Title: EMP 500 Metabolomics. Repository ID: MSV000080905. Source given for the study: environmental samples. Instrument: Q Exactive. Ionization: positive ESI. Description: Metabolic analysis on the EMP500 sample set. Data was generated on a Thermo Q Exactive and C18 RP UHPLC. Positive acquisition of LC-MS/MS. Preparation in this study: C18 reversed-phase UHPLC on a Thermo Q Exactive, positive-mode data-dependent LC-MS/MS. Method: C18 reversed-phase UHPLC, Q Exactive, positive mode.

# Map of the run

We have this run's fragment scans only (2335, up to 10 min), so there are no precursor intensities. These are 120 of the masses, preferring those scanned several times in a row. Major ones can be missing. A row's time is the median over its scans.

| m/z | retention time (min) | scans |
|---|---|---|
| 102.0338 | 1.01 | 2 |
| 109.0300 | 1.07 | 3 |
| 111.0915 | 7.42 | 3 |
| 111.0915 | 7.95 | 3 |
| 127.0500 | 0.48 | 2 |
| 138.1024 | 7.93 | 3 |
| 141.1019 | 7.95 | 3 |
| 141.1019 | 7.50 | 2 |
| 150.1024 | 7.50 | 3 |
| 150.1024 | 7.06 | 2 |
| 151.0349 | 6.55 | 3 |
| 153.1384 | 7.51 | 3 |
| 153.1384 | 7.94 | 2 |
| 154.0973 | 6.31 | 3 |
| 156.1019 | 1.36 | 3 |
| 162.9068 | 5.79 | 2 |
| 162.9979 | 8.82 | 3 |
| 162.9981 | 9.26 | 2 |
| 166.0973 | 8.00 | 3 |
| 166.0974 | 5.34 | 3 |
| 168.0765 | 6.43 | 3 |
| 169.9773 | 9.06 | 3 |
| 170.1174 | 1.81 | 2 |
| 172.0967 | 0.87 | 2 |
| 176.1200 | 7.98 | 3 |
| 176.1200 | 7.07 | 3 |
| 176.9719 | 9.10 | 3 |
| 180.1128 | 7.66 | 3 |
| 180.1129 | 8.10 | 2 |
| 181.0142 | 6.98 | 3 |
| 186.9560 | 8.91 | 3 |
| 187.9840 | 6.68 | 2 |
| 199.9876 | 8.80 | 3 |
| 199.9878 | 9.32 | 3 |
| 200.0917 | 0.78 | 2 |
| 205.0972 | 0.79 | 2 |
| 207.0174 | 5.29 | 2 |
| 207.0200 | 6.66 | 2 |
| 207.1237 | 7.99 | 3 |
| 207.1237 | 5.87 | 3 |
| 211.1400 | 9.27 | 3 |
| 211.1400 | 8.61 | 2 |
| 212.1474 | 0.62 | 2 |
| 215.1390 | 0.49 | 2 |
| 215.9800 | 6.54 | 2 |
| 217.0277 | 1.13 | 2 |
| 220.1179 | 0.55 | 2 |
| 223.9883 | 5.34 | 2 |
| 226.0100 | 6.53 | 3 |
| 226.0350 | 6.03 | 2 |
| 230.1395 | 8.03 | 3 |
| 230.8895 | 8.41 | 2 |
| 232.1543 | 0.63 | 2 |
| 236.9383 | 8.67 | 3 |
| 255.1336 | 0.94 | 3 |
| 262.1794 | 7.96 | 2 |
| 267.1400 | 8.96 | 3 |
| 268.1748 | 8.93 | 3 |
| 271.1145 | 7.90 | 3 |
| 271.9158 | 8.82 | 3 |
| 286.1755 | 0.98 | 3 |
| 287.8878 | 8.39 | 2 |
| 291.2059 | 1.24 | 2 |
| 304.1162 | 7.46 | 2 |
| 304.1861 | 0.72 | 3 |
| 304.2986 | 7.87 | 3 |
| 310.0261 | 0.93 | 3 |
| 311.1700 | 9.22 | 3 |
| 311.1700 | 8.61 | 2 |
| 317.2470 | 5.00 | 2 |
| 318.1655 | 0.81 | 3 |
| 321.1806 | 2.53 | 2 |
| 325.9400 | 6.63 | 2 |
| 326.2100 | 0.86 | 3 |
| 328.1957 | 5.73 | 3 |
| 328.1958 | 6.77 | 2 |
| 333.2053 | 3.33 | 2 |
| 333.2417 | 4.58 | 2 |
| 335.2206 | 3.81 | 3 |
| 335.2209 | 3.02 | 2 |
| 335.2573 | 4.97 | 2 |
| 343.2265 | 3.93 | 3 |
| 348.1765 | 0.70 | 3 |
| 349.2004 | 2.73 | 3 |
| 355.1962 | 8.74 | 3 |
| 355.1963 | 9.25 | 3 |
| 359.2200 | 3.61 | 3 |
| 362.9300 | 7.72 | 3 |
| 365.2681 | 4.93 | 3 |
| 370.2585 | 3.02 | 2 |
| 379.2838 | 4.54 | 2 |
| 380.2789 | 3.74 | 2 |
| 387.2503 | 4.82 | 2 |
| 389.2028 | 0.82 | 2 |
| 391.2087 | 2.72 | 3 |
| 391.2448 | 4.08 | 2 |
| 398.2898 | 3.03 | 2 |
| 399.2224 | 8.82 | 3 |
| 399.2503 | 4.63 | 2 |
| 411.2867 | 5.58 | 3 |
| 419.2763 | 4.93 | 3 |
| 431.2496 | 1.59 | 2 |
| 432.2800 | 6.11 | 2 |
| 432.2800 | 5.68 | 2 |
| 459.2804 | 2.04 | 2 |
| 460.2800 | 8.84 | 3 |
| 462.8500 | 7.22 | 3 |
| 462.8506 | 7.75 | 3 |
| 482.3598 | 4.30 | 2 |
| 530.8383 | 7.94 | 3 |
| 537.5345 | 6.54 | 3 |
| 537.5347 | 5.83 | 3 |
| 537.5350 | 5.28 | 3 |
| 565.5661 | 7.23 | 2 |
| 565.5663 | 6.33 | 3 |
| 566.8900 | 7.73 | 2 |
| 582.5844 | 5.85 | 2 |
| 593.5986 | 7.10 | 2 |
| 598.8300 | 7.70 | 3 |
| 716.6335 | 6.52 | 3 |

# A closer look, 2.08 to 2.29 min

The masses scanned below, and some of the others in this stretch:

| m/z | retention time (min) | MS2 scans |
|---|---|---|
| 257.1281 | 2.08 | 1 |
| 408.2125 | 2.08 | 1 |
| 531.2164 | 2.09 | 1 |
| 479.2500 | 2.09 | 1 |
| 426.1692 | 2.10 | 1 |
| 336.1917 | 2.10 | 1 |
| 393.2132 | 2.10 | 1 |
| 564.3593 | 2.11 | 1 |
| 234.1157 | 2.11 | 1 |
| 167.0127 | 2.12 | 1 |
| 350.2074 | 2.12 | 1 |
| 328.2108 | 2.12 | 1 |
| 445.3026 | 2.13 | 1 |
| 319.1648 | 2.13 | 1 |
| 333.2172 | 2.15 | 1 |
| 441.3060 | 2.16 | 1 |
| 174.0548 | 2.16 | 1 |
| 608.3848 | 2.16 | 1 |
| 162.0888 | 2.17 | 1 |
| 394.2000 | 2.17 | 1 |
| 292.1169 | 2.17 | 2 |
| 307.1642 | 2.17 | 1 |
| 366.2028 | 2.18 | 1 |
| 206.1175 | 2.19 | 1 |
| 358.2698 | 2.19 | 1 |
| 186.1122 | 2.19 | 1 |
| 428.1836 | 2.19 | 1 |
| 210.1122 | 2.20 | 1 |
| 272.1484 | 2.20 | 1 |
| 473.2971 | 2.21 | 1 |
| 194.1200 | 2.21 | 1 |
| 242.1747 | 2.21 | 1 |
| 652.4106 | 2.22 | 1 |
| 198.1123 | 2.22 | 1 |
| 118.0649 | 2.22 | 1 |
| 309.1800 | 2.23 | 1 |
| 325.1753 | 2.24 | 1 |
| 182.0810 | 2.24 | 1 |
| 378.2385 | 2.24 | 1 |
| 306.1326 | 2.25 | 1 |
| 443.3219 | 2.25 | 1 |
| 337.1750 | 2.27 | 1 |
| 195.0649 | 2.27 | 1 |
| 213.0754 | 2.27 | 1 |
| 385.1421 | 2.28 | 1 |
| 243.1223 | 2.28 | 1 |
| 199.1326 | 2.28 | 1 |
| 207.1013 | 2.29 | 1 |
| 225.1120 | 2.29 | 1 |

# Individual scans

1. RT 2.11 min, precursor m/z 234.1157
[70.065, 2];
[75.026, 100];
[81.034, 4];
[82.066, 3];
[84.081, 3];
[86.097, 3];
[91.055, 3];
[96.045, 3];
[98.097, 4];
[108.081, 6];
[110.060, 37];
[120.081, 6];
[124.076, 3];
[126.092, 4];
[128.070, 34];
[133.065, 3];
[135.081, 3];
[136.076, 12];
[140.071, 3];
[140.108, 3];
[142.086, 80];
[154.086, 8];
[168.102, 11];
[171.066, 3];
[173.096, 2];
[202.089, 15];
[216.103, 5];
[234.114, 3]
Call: Likely formula C10H19NO3S ([M+H]+, ion C10H20NO3S+).
Peak assignments:
75.026 C3H7S+ loss of C7H13NO3
108.081 C7H10N+
110.060 C6H8NO+
120.081 C8H10N+
128.070 C6H10NO2+ loss of C4H10OS
136.076 C8H10NO+
142.086 C7H12NO2+ loss of C3H8OS
154.086 C8H12NO2+
168.102 C9H14NO2+
202.089 C9H16NO2S+ loss of CH4O
234.114 C10H20NO3S+ precursor

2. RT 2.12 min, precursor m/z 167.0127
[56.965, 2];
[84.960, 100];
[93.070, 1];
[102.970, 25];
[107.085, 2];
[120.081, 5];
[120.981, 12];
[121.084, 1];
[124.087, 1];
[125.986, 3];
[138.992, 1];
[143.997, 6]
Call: Reads as inorganic or metal-containing ion.

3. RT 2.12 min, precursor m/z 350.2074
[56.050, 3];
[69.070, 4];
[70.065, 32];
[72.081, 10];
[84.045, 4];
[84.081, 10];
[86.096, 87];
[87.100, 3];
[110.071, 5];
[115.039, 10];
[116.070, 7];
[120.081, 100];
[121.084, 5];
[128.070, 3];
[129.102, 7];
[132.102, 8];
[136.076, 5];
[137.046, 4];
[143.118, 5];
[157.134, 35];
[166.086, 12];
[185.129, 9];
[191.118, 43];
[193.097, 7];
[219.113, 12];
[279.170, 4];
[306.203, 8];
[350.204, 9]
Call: Likely formula C18H27N3O4 ([M+H]+, ion C18H28N3O4+).
Chance of each structure for C18H27N3O4 [M+H]+:
Ala-Phe-Leu, CC(C)CC(NC(=O)C(Cc1ccccc1)NC(=O)C(C)N)C(=O)O (16%)
Ala-Phe-Ile, CCC(C)C(NC(=O)C(Cc1ccccc1)NC(=O)C(C)N)C(=O)O (12%)
something else (72%)
Peak assignments:
69.070 C5H9+
70.065 C4H8N+
72.081 C4H10N+
84.045 C4H6NO+
84.081 C5H10N+
86.096 C5H12N+
110.071 C5H8N3+
115.039 C5H7O3+
116.070 C5H10NO2+
120.081 C8H10N+
129.102 C6H13N2O+
132.102 C6H14NO2+
136.076 C8H10NO+
143.118 C7H15N2O+
157.134 C8H17N2O+ loss of C10H11NO3
166.086 C9H12NO2+ loss of C9H16N2O2
185.129 C9H17N2O2+ loss of C9H11NO2
191.118 C11H15N2O+ loss of C7H13NO3
193.097 C10H13N2O2+ loss of C8H15NO2
219.113 C12H15N2O2+ loss of C6H13NO2
279.170 C15H23N2O3+ loss of C3H5NO
350.204 C18H28N3O4+ precursor

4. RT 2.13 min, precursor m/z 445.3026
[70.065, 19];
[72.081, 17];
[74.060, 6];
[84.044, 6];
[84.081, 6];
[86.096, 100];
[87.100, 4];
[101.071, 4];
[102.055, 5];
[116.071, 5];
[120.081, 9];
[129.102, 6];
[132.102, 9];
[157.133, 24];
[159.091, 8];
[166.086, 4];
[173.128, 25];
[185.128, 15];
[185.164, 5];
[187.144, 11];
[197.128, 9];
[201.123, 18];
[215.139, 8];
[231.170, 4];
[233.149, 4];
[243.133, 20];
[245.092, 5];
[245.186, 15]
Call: Likely formula C21H40N4O6 ([M+H]+, ion C21H41N4O6+).
Peak assignments:
70.065 C4H8N+
72.081 C4H10N+
74.060 C3H8NO+
84.044 C4H6NO+
84.081 C5H10N+
86.096 C5H12N+
101.071 C4H9N2O+
102.055 C4H8NO2+
116.071 C5H10NO2+
120.081 C8H10N+
129.102 C6H13N2O+
132.102 C6H14NO2+
157.133 C8H17N2O+
159.091 C10H11N2+
166.086 C9H12NO2+
173.128 C8H17N2O2+
185.128 C9H17N2O2+
185.164 C10H21N2O+
187.144 C9H19N2O2+
197.128 C10H17N2O2+
201.123 C9H17N2O3+
215.139 C10H19N2O3+
231.170 C11H23N2O3+
243.133 C11H19N2O4+
245.186 C12H25N2O3+

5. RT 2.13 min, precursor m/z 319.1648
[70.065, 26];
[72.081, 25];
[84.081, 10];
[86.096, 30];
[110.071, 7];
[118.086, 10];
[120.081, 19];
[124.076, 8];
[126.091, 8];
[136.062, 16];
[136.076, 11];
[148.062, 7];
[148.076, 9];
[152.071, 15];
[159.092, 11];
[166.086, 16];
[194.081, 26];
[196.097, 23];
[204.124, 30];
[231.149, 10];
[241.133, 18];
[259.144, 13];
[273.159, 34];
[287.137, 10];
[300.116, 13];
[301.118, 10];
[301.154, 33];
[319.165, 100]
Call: Likely formula C17H22N2O4 ([M+H]+, ion C17H23N2O4+).
Peak assignments:
70.065 C4H8N+
72.081 C4H10N+
84.081 C5H10N+
86.096 C5H12N+
118.086 C5H12NO2+
120.081 C8H10N+ loss of C9H13NO4
124.076 C7H10NO+ loss of C10H13NO3
126.091 C7H12NO+ loss of C10H11NO3
136.076 C8H10NO+ loss of C9H13NO3
148.076 C9H10NO+ loss of C8H13NO3
152.071 C8H10NO2+ loss of C9H13NO2
159.092 C10H11N2+ loss of C7H12O4
166.086 C9H12NO2+ loss of C8H11NO2
194.081 C10H12NO3+ loss of C7H11NO
196.097 C10H14NO3+ loss of C7H9NO
231.149 C14H19N2O+ loss of C3H4O3
241.133 C15H17N2O+ loss of C2H6O3
259.144 C15H19N2O2+ loss of C2H4O2
273.159 C16H21N2O2+ loss of CH2O2
287.137 C16H19N2O3+ loss of CH4O
301.154 C17H21N2O3+ loss of H2O
319.165 C17H23N2O4+ precursor

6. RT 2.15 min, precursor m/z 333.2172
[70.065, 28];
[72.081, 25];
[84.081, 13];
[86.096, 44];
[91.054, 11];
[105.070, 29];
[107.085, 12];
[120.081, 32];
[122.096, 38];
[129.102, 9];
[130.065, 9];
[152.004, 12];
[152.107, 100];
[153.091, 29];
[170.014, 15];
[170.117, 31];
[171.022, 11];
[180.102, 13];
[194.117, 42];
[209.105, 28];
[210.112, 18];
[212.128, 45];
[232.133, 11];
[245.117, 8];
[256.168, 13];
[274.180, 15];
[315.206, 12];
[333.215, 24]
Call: Tentative composition C19H29N2O3+.
Peak assignments:
70.065 C4H8N+
72.081 C4H10N+
84.081 C5H10N+
86.096 C5H12N+
91.054 C7H7+
105.070 C8H9+
107.085 C8H11+
120.081 C8H10N+
122.096 C8H12N+
129.102 C6H13N2O+
130.065 C9H8N+
152.107 C9H14NO+ loss of C10H15NO2
153.091 C9H13O2+ loss of C10H16N2O
170.117 C9H16NO2+ loss of C10H13NO
180.102 C10H14NO2+ loss of C9H15NO
194.117 C11H16NO2+ loss of C8H13NO
209.105 C11H15NO3+•
210.112 C11H16NO3+ loss of C8H13N
212.128 C11H18NO3+ loss of C8H11N
232.133 C14H18NO2+ loss of C5H11NO
245.117 C15H17O3+ loss of C4H12N2
256.168 C17H22NO+ loss of C2H7NO2
274.180 C17H24NO2+ loss of C2H5NO
315.206 C19H27N2O2+ loss of H2O
333.215 C19H29N2O3+ precursor

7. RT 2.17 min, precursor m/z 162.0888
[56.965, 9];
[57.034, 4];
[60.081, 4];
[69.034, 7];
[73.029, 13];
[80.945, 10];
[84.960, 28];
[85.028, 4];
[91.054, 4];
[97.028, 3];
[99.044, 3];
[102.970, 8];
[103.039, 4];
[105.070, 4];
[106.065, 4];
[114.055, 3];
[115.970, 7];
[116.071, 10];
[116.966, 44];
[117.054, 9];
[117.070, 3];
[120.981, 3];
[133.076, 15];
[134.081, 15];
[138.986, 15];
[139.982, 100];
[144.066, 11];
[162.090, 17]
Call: Composition C8H13NNaO+; not identified further. Another ion of the same compound would help confirm this. Some main peaks are unassigned, so the spectrum may be mixed.

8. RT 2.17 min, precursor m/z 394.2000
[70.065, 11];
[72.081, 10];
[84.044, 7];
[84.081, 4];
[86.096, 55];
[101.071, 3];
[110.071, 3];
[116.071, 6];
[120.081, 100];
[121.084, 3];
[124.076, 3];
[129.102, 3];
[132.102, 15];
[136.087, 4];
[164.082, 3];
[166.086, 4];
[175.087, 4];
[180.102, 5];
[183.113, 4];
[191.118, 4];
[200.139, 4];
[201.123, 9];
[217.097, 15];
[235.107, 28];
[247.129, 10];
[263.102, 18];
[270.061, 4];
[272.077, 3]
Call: Fragments with one fitting formula: 120.081 C8H10N+, 116.071 C5H10NO2+, 86.096 C5H12N+, 84.044 C4H6NO+, 72.081 C4H10N+, 70.065 C4H8N+. Often a marker: 120.081 (phenylalanine immonium), 86.096 (leucine or isoleucine immonium); isomers are possible.

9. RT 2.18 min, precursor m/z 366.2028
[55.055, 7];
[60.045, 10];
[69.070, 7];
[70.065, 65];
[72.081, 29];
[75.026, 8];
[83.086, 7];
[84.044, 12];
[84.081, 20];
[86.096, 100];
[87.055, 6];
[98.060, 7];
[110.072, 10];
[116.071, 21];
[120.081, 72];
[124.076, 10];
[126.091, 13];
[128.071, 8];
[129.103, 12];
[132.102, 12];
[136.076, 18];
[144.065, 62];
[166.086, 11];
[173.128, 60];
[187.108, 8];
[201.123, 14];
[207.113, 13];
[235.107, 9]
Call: [M+H]+ of C18H27N3O5; a weak lead is Leu-Ser-Phe, CC(C)CC(N)C(=O)NC(CO)C(=O)NC(Cc1ccccc1)C(=O)O or something close to it. Likely class: Polypeptides.
Peak assignments:
55.055 C4H7+
60.045 C2H6NO+
69.070 C5H9+
70.065 C4H8N+
72.081 C4H10N+
83.086 C6H11+
84.044 C4H6NO+
84.081 C5H10N+
86.096 C5H12N+
87.055 C3H7N2O+
98.060 C5H8NO+
110.072 C5H8N3+
116.071 C5H10NO2+
120.081 C8H10N+
124.076 C7H10NO+
126.091 C7H12NO+
128.071 C6H10NO2+
129.103 C6H13N2O+
132.102 C6H14NO2+
136.076 C8H10NO+
144.065 C6H10NO3+
166.086 C9H12NO2+
173.128 C8H17N2O2+ loss of C10H11NO3
187.108 C8H15N2O3+ loss of C10H13NO2
201.123 C9H17N2O3+ loss of C9H11NO2
207.113 C11H15N2O2+ loss of C7H13NO3
235.107 C12H15N2O3+ loss of C6H13NO2

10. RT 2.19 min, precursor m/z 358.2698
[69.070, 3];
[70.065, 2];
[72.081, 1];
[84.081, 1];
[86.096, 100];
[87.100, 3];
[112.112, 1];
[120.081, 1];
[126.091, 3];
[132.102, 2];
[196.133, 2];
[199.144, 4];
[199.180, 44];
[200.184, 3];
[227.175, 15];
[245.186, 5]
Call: Likely formula C18H35N3O4 ([M+H]+, ion C18H36N3O4+).
Chance of each structure for C18H35N3O4 [M+H]+:
Leu-leu-leu, CC(C)CC(N)C(=O)NC(CC(C)C)C(=O)NC(CC(C)C)C(=O)O (15%)
Ile-Ile-Ile, CCC(C)C(N)C(=O)NC(C(=O)NC(C(=O)O)C(C)CC)C(C)CC (4%)
something else (81%)
Peak assignments:
86.096 C5H12N+
199.180 C11H23N2O+ loss of C7H13NO3
227.175 C12H23N2O2+ loss of C6H13NO2
245.186 C12H25N2O3+ loss of C6H11NO

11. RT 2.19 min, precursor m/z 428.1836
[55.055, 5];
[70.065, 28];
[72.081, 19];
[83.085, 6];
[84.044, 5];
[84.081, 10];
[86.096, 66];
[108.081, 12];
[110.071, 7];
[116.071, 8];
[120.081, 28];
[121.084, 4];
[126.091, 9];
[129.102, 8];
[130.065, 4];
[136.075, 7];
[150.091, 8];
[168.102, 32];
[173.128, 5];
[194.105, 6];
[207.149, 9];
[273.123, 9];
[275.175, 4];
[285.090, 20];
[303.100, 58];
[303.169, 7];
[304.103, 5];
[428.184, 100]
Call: Tentative composition C19H30N3O6S+. Another ion of the same compound would help confirm this.
Peak assignments:
55.055 C4H7+
70.065 C4H8N+
72.081 C4H10N+
83.085 C6H11+
84.044 C4H6NO+
84.081 C5H10N+
86.096 C5H12N+
108.081 C7H10N+
110.071 C5H8N3+
116.071 C5H10NO2+
120.081 C8H10N+
126.091 C7H12NO+
129.102 C6H13N2O+
130.065 C9H8N+
136.075 C8H10NO+
150.091 C9H12NO+
168.102 C9H14NO2+
173.128 C8H17N2O2+
207.149 C12H19N2O+
273.123 C15H17N2O3+
275.175 C16H23N2O2+ loss of C3H7NO4S
285.090 C12H17N2O4S+ loss of C7H13NO2
303.100 C12H19N2O5S+ loss of C7H11NO
303.169 C17H23N2O3+ loss of C2H7NO3S
428.184 C19H30N3O6S+ precursor

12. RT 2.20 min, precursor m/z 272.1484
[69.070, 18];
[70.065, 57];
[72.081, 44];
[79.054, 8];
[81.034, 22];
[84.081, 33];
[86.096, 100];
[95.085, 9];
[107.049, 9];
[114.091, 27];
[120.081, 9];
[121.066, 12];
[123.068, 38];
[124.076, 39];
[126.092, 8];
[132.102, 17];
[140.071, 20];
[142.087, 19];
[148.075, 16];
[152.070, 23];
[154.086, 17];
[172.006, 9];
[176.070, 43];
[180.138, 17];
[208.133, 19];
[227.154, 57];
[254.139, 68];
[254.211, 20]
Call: Tentative composition C13H22NO5+.
Peak assignments:
69.070 C5H9+
70.065 C4H8N+
72.081 C4H10N+
79.054 C6H7+ loss of C7H15NO5
81.034 C5H5O+ loss of C8H17NO4
84.081 C5H10N+ loss of C8H12O5
86.096 C5H12N+ loss of C8H10O5
95.085 C7H11+ loss of C6H11NO5
107.049 C7H7O+ loss of C6H15NO4
114.091 C6H12NO+ loss of C7H10O4
120.081 C8H10N+ loss of C5H12O5
121.066 C8H9O+ loss of C5H13NO4
123.068 C7H9NO+•
124.076 C7H10NO+ loss of C6H12O4
126.092 C7H12NO+ loss of C6H10O4
132.102 C6H14NO2+ loss of C7H8O3
140.071 C7H10NO2+ loss of C6H12O3
142.087 C7H12NO2+ loss of C6H10O3
148.075 C9H10NO+
152.070 C8H10NO2+ loss of C5H12O3
154.086 C8H12NO2+ loss of C5H10O3
176.070 C10H10NO2+
180.138 C11H18NO+ loss of C2H4O4
208.133 C12H18NO2+ loss of CH2O2 + H2O
254.139 C13H20NO4+ loss of H2O

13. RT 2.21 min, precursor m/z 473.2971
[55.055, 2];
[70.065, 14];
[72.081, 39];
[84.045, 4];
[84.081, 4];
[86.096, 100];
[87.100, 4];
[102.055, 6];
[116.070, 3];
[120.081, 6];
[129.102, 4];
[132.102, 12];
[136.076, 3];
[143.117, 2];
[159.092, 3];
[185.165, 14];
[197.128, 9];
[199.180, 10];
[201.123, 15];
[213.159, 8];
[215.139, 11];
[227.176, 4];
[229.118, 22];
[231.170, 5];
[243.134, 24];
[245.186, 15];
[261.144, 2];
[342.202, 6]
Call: Likely formula C22H40N4O7 ([M+H]+, ion C22H41N4O7+).
Peak assignments:
70.065 C4H8N+
72.081 C4H10N+
84.045 C4H6NO+
84.081 C5H10N+
86.096 C5H12N+
102.055 C4H8NO2+
120.081 C8H10N+
132.102 C6H14NO2+
185.165 C10H21N2O+
197.128 C10H17N2O2+
199.180 C11H23N2O+
201.123 C9H17N2O3+
213.159 C11H21N2O2+
215.139 C10H19N2O3+
227.176 C12H23N2O2+
229.118 C10H17N2O4+
231.170 C11H23N2O3+
243.134 C11H19N2O4+
245.186 C12H25N2O3+
342.202 C16H28N3O5+ loss of C6H13NO2

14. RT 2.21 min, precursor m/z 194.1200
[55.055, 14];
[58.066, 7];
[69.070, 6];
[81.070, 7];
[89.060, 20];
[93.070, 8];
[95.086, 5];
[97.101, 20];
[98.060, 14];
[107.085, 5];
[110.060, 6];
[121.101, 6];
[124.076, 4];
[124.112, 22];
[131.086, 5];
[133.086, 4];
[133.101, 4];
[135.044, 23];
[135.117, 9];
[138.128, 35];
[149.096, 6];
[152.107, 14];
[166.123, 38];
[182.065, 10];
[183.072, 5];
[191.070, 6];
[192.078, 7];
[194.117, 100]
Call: Fragments with one fitting formula: 89.060 C4H9O2+, 58.066 C3H8N+. Often a marker: 89.060 (polyethylene glycol unit); isomers are possible.

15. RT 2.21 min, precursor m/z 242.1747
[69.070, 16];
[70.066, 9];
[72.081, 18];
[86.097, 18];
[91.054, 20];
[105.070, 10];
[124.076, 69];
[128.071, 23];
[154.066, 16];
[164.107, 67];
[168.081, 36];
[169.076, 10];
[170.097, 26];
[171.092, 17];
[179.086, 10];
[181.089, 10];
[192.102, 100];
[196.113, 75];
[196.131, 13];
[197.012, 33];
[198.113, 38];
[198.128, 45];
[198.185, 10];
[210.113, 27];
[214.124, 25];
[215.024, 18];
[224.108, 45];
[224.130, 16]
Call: Tentative composition C13H24NO3+. Some main peaks are unassigned, so the spectrum may be mixed.

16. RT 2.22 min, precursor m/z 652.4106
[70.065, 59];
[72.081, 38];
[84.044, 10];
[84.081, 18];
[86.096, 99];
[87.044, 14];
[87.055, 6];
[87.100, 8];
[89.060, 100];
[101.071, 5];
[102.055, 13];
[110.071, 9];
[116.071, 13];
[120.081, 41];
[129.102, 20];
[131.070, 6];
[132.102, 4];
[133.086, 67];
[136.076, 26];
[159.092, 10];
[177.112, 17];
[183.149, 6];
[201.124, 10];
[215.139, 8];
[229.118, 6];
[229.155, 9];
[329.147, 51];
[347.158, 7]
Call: Tentative composition C28H62NO15+. This scan alone may not settle the call.
Peak assignments:
87.044 C4H7O2+
89.060 C4H9O2+
131.070 C6H11O3+
133.086 C6H13O3+
177.112 C8H17O4+
329.147 C15H23NO7+•

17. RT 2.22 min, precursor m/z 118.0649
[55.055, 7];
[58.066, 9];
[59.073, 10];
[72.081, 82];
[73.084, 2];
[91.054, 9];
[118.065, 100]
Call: Composition C8H8N+; not identified further.

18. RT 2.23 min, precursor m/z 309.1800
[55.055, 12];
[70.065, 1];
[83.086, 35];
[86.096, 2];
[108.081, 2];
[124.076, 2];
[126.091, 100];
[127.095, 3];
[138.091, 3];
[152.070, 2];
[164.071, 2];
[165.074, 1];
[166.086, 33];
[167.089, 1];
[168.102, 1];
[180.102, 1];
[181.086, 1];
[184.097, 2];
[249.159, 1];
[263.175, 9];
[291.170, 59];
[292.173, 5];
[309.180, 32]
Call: Tentative composition C16H25N2O4+. This scan alone may not settle the call.
Peak assignments:
55.055 C4H7+
83.086 C6H11+
126.091 C7H12NO+ loss of C9H13NO3
166.086 C9H12NO2+ loss of C7H13NO2
263.175 C15H23N2O2+ loss of CH2O2
291.170 C16H23N2O3+ loss of H2O
309.180 C16H25N2O4+ precursor

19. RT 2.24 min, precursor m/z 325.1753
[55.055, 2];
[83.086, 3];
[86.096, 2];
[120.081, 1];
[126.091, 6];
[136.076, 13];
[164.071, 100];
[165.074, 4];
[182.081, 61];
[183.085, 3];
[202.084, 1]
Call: Tentative composition C16H25N2O5+. The call may need more than this one scan.
Peak assignments:
126.091 C7H12NO+ loss of C9H13NO4
136.076 C8H10NO+ loss of C8H15NO4
164.071 C9H10NO2+ loss of C7H15NO3
182.081 C9H12NO3+ loss of C7H13NO2

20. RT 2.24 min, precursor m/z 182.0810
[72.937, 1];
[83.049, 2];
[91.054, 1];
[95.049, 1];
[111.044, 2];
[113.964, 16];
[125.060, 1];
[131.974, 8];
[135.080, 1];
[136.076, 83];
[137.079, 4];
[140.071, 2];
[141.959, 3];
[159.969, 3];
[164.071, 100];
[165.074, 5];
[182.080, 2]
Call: Composition C9H12NO3+; not identified further.
Peak assignments:
136.076 C8H10NO+ loss of CH2O2
164.071 C9H10NO2+ loss of H2O
182.080 C9H12NO3+ precursor

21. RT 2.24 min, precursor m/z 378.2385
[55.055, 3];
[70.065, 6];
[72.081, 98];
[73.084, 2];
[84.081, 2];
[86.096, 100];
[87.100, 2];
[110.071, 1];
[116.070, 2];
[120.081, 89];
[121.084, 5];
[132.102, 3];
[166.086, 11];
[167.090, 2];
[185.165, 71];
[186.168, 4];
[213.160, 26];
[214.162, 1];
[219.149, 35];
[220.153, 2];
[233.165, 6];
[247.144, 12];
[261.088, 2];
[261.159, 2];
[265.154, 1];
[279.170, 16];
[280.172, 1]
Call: Likely formula C20H31N3O4 ([M+H]+, ion C20H32N3O4+). Likely class: Polypeptides.
Chance of each structure for C20H31N3O4 [M+H]+:
Val-Leu-Phe, CC(C)CC(NC(=O)C(N)C(C)C)C(=O)NC(Cc1ccccc1)C(=O)O (19%)
Val-Ile-Phe, CCC(C)C(NC(=O)C(N)C(C)C)C(=O)NC(Cc1ccccc1)C(=O)O (8%)
something else (73%)
Peak assignments:
70.065 C4H8N+
72.081 C4H10N+
86.096 C5H12N+
120.081 C8H10N+
166.086 C9H12NO2+
185.165 C10H21N2O+ loss of C10H11NO3
213.160 C11H21N2O2+ loss of C9H11NO2
219.149 C13H19N2O+ loss of C7H13NO3
233.165 C14H21N2O+ loss of C6H11NO3
247.144 C14H19N2O2+ loss of C6H13NO2
279.170 C15H23N2O3+ loss of C5H9NO

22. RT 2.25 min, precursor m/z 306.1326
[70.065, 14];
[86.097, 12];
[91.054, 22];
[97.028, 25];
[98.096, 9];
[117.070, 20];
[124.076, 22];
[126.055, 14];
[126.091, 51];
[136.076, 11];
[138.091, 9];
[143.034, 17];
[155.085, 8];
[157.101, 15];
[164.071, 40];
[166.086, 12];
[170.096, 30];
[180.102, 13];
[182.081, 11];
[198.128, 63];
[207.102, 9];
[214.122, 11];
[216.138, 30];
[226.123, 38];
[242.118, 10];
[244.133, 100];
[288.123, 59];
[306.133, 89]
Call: Composition C16H20NO5+; not identified further.
Peak assignments:
70.065 C4H8N+
86.097 C5H12N+
91.054 C7H7+
97.028 C5H5O2+
98.096 C6H12N+
117.070 C9H9+ loss of C7H11NO5
124.076 C7H10NO+ loss of C9H10O4
126.055 C6H8NO2+ loss of C10H12O3
126.091 C7H12NO+ loss of C9H8O4
136.076 C8H10NO+ loss of C8H10O4
138.091 C8H12NO+ loss of C8H8O4
143.034 C6H7O4+ loss of C10H13NO
155.085 C12H11+ loss of C4H9NO5
157.101 C12H13+ loss of C4H7NO5
164.071 C9H10NO2+ loss of C7H10O3
166.086 C9H12NO2+ loss of C7H8O3
170.096 C12H12N+ loss of C4H8O5
180.102 C10H14NO2+ loss of C6H6O3
182.081 C9H12NO3+ loss of C7H8O2
198.128 C14H16N+ loss of C2H4O5
207.102 C12H15O3+ loss of C4H5NO2
214.122 C14H16NO+ loss of C2H4O4
216.138 C14H18NO+ loss of C2H2O4
226.123 C15H16NO+ loss of CH4O4
242.118 C15H16NO2+ loss of CH2O2 + H2O
244.133 C15H18NO2+ loss of CH2O3
288.123 C16H18NO4+ loss of H2O
306.133 C16H20NO5+ precursor

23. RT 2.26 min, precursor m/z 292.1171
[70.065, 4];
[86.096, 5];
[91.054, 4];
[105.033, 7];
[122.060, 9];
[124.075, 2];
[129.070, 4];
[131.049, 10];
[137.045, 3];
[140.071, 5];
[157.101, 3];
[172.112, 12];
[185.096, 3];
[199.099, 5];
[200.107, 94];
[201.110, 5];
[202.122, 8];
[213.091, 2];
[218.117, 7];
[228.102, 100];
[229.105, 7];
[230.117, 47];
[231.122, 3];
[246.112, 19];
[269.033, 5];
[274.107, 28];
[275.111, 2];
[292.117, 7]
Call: Likely formula C15H17NO5 ([M+H]+, ion C15H18NO5+).
Peak assignments:
86.096 C5H12N+
105.033 C7H5O+ loss of C8H13NO4
122.060 C7H8NO+ loss of C8H10O4
129.070 C10H9+ loss of C5H9NO5
131.049 C9H7O+ loss of C6H11NO4
140.071 C7H10NO2+ loss of C8H8O3
172.112 C12H14N+ loss of C3H4O5
200.107 C13H14NO+ loss of C2H4O4
202.122 C13H16NO+ loss of C2H2O4
218.117 C13H16NO2+ loss of C2H2O3
228.102 C14H14NO2+ loss of CH2O2 + H2O
230.117 C14H16NO2+ loss of CH2O3
246.112 C14H16NO3+ loss of CH2O2
274.107 C15H16NO4+ loss of H2O
292.117 C15H18NO5+ precursor

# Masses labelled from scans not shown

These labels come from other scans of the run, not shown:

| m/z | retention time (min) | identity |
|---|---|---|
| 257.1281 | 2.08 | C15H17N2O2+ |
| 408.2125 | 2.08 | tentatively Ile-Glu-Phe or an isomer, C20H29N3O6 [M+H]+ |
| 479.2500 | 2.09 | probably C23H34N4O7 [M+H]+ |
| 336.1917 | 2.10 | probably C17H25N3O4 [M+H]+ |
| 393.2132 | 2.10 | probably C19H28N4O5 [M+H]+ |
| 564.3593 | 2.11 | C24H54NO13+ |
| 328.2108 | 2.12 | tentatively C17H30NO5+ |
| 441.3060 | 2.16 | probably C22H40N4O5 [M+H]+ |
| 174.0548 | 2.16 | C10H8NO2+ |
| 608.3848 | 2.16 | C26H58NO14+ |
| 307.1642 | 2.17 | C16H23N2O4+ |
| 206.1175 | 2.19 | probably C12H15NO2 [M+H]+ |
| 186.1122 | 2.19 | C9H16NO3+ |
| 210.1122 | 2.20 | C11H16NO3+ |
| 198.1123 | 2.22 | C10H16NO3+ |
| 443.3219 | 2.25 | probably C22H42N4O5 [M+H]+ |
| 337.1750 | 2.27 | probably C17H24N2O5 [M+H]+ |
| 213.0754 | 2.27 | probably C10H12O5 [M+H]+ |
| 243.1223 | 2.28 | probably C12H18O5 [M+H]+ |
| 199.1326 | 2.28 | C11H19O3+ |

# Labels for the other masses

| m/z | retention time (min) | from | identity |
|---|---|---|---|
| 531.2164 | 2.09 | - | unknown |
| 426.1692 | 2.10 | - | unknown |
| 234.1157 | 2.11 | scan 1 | probably C10H19NO3S [M+H]+ |
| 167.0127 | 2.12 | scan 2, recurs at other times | probably an inorganic or metal-containing ion (perhaps background, or a peak's tail) |
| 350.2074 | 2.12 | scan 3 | probably C18H27N3O4 [M+H]+ |
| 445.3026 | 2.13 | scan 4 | probably C21H40N4O6 [M+H]+ |
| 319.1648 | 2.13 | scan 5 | probably C17H22N2O4 [M+H]+ |
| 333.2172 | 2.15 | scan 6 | tentatively C19H29N2O3+ |
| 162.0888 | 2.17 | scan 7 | probably C8H13NNaO+ (the spectrum may be mixed) |
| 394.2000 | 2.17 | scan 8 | unknown |
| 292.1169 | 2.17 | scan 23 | probably C15H17NO5 [M+H]+ |
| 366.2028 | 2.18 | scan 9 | tentatively Leu-Ser-Phe or an isomer, C18H27N3O5 [M+H]+ |
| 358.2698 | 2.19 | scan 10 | probably C18H35N3O4 [M+H]+ |
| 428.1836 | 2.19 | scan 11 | tentatively C19H30N3O6S+ |
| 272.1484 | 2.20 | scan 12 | tentatively C13H22NO5+ |
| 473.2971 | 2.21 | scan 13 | probably C22H40N4O7 [M+H]+ |
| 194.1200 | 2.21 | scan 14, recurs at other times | unknown (perhaps background, or a peak's tail) |
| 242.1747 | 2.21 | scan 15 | tentatively C13H24NO3+ (the spectrum may be mixed) |
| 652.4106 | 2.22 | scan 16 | tentatively C28H62NO15+ |
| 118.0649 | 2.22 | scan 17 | probably C8H8N+ |
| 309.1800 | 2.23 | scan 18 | tentatively C16H25N2O4+ |
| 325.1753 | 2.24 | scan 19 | tentatively C16H25N2O5+ |
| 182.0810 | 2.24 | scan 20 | C9H12NO3+ |
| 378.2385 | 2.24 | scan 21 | probably C20H31N3O4 [M+H]+ |
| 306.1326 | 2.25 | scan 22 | C16H20NO5+ |
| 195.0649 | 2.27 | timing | probably [M+H-H2O]+ of the molecule that gives 213.0754 (C10H12O5) |
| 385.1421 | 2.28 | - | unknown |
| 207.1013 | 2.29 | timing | probably [M+H-2H2O]+ of the molecule that gives 243.1223 (C12H18O5) |
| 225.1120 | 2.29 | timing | probably [M+H-H2O]+ of the molecule that gives 243.1223 (C12H18O5) |

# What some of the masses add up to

- At 2.27 min, 2 masses probably come from one molecule, C10H12O5: 213.0754 [M+H]+ and 195.0649 [M+H-H2O]+.
- At 2.28 min, 3 masses probably come from one molecule, C12H18O5: 243.1223 [M+H]+, 225.1120 [M+H-H2O]+ and 207.1013 [M+H-2H2O]+.